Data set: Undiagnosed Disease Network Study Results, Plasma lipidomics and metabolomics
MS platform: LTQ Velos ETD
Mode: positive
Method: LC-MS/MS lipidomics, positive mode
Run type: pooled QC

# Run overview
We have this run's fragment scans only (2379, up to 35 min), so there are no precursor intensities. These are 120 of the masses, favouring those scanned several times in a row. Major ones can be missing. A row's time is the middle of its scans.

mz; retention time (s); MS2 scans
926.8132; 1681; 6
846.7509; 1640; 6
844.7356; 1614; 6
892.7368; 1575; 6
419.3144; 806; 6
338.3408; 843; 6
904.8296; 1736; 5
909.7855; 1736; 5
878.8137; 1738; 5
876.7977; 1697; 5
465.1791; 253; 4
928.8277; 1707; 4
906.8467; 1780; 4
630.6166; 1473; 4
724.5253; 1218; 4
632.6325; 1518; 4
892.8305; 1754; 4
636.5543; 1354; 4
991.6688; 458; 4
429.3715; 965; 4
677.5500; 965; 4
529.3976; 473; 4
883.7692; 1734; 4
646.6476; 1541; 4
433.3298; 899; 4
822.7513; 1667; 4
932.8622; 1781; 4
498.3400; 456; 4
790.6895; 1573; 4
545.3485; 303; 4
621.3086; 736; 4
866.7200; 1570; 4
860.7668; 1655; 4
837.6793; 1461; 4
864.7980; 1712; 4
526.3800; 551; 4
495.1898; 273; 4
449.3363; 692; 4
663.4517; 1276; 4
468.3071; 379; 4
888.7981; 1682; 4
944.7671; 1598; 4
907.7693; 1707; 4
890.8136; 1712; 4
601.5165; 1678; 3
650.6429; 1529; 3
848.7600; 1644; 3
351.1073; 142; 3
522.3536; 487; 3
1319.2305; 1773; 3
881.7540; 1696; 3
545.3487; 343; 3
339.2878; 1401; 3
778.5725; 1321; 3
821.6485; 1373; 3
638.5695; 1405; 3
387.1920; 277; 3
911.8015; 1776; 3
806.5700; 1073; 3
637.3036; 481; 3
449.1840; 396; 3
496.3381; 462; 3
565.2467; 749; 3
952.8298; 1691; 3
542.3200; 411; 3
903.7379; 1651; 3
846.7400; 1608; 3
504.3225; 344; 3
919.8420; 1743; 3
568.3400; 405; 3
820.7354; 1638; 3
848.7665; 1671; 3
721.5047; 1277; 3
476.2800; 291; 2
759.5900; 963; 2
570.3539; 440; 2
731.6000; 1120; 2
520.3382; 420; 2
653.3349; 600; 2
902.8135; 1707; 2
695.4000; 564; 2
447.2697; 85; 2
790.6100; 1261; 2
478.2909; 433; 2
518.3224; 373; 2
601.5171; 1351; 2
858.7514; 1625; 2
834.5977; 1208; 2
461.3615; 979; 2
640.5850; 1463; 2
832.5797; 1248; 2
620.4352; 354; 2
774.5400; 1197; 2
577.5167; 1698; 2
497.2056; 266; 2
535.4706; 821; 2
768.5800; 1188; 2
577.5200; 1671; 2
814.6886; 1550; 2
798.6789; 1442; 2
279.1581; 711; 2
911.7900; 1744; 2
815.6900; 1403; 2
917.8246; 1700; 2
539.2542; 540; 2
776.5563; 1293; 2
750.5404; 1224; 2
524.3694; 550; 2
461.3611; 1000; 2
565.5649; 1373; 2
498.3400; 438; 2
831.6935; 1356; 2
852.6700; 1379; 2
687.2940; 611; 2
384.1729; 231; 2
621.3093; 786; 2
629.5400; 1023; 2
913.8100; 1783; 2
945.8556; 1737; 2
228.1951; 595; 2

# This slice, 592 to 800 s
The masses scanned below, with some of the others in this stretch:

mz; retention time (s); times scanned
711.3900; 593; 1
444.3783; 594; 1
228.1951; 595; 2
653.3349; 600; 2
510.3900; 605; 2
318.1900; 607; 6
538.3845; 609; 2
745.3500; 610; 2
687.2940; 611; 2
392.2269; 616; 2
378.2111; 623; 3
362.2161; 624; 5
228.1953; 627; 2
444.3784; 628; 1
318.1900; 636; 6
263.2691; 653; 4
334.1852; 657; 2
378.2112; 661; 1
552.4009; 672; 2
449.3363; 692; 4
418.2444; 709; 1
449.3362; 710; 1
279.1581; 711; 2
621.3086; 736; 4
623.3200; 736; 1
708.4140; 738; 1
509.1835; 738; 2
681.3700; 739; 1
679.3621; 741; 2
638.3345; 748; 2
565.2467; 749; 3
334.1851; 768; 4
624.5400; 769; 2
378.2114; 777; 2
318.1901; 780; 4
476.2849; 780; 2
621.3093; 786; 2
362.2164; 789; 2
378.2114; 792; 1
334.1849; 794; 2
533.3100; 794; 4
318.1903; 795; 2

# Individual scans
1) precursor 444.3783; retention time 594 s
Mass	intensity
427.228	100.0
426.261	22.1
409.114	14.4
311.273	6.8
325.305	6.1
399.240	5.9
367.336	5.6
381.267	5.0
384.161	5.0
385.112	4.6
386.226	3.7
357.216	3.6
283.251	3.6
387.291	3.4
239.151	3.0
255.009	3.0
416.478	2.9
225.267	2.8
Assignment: Likely siloxane background ion. A better scan would help confirm this. Confidence 0.93.

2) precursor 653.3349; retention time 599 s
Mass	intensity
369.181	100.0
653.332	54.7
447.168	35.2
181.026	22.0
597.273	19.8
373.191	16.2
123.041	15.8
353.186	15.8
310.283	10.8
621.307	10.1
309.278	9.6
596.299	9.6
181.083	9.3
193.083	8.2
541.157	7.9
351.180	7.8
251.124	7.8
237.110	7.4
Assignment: Neutral losses: C4H8 to 597.273.

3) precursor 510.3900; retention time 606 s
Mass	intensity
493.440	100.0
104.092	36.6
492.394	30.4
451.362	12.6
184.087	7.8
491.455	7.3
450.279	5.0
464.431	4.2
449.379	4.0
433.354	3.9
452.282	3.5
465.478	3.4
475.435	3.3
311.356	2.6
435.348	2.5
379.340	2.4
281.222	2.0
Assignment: Ion formula probably C26H57NO6P+. A better scan would help confirm this.

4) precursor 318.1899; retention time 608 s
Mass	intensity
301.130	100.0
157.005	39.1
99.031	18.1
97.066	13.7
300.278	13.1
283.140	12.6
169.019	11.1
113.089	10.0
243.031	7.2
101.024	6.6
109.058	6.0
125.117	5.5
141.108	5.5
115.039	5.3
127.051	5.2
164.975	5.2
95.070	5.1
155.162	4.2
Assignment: The ion is C15H28NO6+. A better scan would help confirm this. Much of the strong signal is not assigned to this ion.

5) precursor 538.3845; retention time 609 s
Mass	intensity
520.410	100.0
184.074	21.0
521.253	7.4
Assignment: Ion formula probably C27H57NO7P+. Much of the strong signal is not assigned to this ion.

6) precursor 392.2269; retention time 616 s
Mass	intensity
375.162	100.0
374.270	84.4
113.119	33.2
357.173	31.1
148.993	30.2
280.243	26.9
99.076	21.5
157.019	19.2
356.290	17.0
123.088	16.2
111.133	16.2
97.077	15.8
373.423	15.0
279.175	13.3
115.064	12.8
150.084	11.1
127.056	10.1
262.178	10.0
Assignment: Ion formula probably C18H34NO8+. A better scan would help confirm this.

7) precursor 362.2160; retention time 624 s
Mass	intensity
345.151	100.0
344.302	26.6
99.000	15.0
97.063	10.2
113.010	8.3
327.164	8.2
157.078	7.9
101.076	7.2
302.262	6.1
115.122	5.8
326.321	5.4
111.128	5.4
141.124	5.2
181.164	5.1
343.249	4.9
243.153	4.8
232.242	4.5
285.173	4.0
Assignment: The ion is C17H32NO7+. A better scan would help confirm this.

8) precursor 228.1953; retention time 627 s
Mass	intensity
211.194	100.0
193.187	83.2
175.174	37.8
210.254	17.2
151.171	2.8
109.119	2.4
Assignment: Ion formula probably C13H26NO2+. A better scan would help confirm this. Much of the strong signal is not assigned to this ion.

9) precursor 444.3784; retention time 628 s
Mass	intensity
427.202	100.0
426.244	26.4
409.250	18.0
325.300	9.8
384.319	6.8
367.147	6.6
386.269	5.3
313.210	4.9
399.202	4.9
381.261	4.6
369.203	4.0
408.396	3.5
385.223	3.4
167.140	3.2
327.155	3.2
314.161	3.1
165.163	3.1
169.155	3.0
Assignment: Likely siloxane background ion. A better scan would help confirm this. Confidence 0.93.

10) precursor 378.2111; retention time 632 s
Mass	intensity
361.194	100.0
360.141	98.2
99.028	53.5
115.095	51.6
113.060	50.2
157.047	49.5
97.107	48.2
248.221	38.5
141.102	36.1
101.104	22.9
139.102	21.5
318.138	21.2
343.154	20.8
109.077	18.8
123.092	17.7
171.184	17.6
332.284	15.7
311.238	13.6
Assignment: Small ions: 141.102 C7H13N2O+, 123.092 C7H11N2+, 113.060 C6H9O2+.

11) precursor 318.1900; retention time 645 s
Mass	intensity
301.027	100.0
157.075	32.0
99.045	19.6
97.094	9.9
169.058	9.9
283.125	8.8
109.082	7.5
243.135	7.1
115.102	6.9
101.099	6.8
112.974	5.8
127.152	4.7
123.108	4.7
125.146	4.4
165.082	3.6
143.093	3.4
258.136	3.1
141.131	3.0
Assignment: The ion is C15H28NO6+. A better scan would help confirm this. Much of the strong signal is not assigned to this ion.

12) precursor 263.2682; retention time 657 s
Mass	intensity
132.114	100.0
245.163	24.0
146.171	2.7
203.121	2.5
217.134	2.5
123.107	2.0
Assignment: Ion formula probably C14H35N2O2+. A better scan would help confirm this. Confidence 0.73.

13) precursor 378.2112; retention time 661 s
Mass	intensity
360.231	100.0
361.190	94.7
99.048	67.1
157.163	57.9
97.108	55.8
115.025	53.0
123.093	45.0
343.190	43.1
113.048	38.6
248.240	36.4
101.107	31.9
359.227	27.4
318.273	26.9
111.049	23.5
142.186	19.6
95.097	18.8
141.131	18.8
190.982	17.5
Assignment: Small ions: 101.107 C5H13N2+.

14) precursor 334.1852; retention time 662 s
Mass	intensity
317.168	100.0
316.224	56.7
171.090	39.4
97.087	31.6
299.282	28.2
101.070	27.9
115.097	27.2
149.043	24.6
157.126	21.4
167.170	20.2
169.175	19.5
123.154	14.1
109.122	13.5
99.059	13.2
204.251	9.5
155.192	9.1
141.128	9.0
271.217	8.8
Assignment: Small ions: 141.128 C9H17O+.

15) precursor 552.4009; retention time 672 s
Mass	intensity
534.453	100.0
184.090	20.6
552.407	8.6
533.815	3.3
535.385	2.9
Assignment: Ion formula probably C28H59NO7P+. Much of the strong signal is not assigned to this ion.

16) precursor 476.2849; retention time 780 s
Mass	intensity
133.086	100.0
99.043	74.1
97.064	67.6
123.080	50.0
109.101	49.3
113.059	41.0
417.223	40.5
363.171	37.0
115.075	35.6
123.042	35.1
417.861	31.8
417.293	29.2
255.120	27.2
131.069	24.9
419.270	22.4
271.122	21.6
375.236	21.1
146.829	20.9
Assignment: Small ions: 133.086 C6H13O3+, 123.080 C8H11O+, 115.075 C6H11O2+, 113.059 C6H9O2+, 109.101 C8H13+, 99.043 C5H7O2+, 97.064 C6H9O+. Often a marker: 133.086 (polyethylene glycol unit); isomers are possible.

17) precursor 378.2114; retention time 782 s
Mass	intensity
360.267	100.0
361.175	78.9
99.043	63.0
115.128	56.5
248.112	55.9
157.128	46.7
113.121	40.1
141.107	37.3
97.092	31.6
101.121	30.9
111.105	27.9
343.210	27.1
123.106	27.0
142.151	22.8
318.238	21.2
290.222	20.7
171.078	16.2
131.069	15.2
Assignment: The ion is C17H32NO8+. A better scan would help confirm this.

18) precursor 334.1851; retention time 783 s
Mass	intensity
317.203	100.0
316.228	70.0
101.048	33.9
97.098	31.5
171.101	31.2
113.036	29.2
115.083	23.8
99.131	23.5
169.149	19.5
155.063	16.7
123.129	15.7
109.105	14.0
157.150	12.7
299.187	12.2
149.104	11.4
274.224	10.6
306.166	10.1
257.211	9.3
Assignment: The ion is C15H28NO7+. A better scan would help confirm this.

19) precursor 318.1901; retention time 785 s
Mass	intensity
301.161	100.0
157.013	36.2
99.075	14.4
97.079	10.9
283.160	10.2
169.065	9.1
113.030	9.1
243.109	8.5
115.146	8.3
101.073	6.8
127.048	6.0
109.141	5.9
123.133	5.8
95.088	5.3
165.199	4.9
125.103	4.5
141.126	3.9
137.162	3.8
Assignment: The ion is C15H28NO6+. A better scan would help confirm this.

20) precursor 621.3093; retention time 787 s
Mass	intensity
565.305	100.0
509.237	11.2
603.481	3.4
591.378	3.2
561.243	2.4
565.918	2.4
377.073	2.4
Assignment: The ion is C33H51O7P2+. A better scan would help confirm this.

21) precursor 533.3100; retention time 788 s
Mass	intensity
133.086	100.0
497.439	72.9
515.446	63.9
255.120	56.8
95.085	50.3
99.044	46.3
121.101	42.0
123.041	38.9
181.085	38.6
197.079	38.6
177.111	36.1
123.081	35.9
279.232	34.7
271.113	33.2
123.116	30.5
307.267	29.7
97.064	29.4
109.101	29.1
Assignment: Small ions: 133.086 C6H13O3+, 123.116 C9H15+, 123.081 C8H11O+, 121.101 C9H13+, 109.101 C8H13+, 99.044 C5H7O2+, 95.085 C7H11+. Often a marker: 133.086 (polyethylene glycol unit); isomers are possible.

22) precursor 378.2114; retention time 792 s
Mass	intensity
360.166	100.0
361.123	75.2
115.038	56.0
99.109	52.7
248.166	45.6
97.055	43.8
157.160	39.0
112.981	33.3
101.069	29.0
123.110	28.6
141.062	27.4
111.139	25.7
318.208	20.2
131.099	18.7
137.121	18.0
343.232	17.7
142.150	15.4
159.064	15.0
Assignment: Ion formula probably C17H32NO8+. A better scan would help confirm this.

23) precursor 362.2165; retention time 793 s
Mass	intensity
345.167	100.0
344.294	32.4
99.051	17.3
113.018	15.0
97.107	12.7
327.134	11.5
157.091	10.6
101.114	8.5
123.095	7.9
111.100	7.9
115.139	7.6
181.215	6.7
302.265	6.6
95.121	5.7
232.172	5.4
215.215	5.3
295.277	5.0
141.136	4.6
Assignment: The ion is C17H32NO7+. A better scan would help confirm this.

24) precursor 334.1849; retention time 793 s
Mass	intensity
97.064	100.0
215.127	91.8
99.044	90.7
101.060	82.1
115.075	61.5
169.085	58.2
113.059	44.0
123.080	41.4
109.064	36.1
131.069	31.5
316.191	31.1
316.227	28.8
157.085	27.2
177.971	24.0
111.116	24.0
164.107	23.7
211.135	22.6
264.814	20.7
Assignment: The ion is C15H28NO7+. A better scan would help confirm this. Confidence 0.94.
Peak formulas, by exact mass:
  97.064 C6H9O+
  99.044 C5H7O2+
  101.060 C5H9O2+
  109.064 C7H9O+
  113.059 C6H9O2+
  115.075 C6H11O2+
  123.080 C8H11O+
  131.069 C6H11O3+
  157.085 C8H13O3+
  164.107 C10H14NO+
  169.085 C9H13O3+
  215.127 C11H19O4+

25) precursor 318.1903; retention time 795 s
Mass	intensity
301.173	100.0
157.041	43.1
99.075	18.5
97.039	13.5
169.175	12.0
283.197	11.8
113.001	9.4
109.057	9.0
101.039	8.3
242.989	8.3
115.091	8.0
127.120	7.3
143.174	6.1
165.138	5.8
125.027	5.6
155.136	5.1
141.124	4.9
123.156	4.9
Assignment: The ion is C15H28NO6+. A better scan would help confirm this. Much of the strong signal is not assigned to this ion.

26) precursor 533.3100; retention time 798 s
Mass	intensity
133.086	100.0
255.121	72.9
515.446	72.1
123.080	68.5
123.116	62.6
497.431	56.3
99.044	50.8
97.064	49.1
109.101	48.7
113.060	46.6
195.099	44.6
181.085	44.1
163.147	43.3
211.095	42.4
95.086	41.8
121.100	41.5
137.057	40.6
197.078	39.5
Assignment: Ion formula probably C30H45O8+.

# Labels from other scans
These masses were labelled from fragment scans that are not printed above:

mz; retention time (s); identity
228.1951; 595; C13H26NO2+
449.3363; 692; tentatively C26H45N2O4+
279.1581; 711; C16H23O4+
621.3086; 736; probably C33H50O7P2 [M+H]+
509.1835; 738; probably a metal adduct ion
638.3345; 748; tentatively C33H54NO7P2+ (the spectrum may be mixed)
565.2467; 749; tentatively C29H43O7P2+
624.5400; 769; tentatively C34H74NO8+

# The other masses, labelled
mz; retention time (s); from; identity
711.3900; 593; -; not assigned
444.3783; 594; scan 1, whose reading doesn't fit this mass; not assigned
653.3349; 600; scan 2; not assigned
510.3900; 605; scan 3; tentatively C26H57NO6P+
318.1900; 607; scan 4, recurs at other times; probably C15H28NO6+ (the spectrum may be mixed) (perhaps background, or a peak's tail)
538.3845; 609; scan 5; tentatively C27H57NO7P+ (the spectrum may be mixed)
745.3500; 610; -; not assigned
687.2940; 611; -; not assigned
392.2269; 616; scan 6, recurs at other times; tentatively C18H34NO8+ (perhaps background, or a peak's tail)
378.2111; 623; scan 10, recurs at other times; not assigned (perhaps background, or a peak's tail)
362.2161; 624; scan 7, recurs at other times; probably C17H32NO7+ (perhaps background, or a peak's tail)
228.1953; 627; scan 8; tentatively C13H26NO2+ (the spectrum may be mixed)
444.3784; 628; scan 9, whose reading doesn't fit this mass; not assigned
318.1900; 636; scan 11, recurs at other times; probably C15H28NO6+ (the spectrum may be mixed) (perhaps background, or a peak's tail)
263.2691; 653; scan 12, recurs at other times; tentatively C14H35N2O2+ (perhaps background, or a peak's tail)
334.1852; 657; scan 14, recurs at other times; not assigned (perhaps background, or a peak's tail)
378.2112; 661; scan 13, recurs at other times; not assigned (perhaps background, or a peak's tail)
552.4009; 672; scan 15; tentatively C28H59NO7P+ (the spectrum may be mixed)
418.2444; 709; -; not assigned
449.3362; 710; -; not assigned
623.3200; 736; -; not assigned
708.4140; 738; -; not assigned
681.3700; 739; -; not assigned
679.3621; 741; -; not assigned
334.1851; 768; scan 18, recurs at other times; probably C15H28NO7+ (perhaps background, or a peak's tail)
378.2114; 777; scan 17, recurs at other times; probably C17H32NO8+ (perhaps background, or a peak's tail)
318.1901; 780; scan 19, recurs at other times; probably C15H28NO6+ (perhaps background, or a peak's tail)
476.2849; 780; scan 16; not assigned
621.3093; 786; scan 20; probably C33H51O7P2+
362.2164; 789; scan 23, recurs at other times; probably C17H32NO7+ (perhaps background, or a peak's tail)
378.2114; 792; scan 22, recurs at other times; tentatively C17H32NO8+ (perhaps background, or a peak's tail)
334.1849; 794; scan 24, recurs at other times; probably C15H28NO7+ (perhaps background, or a peak's tail)
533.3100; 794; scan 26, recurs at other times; tentatively C30H45O8+ (perhaps background, or a peak's tail)
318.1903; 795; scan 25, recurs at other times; probably C15H28NO6+ (the spectrum may be mixed) (perhaps background, or a peak's tail)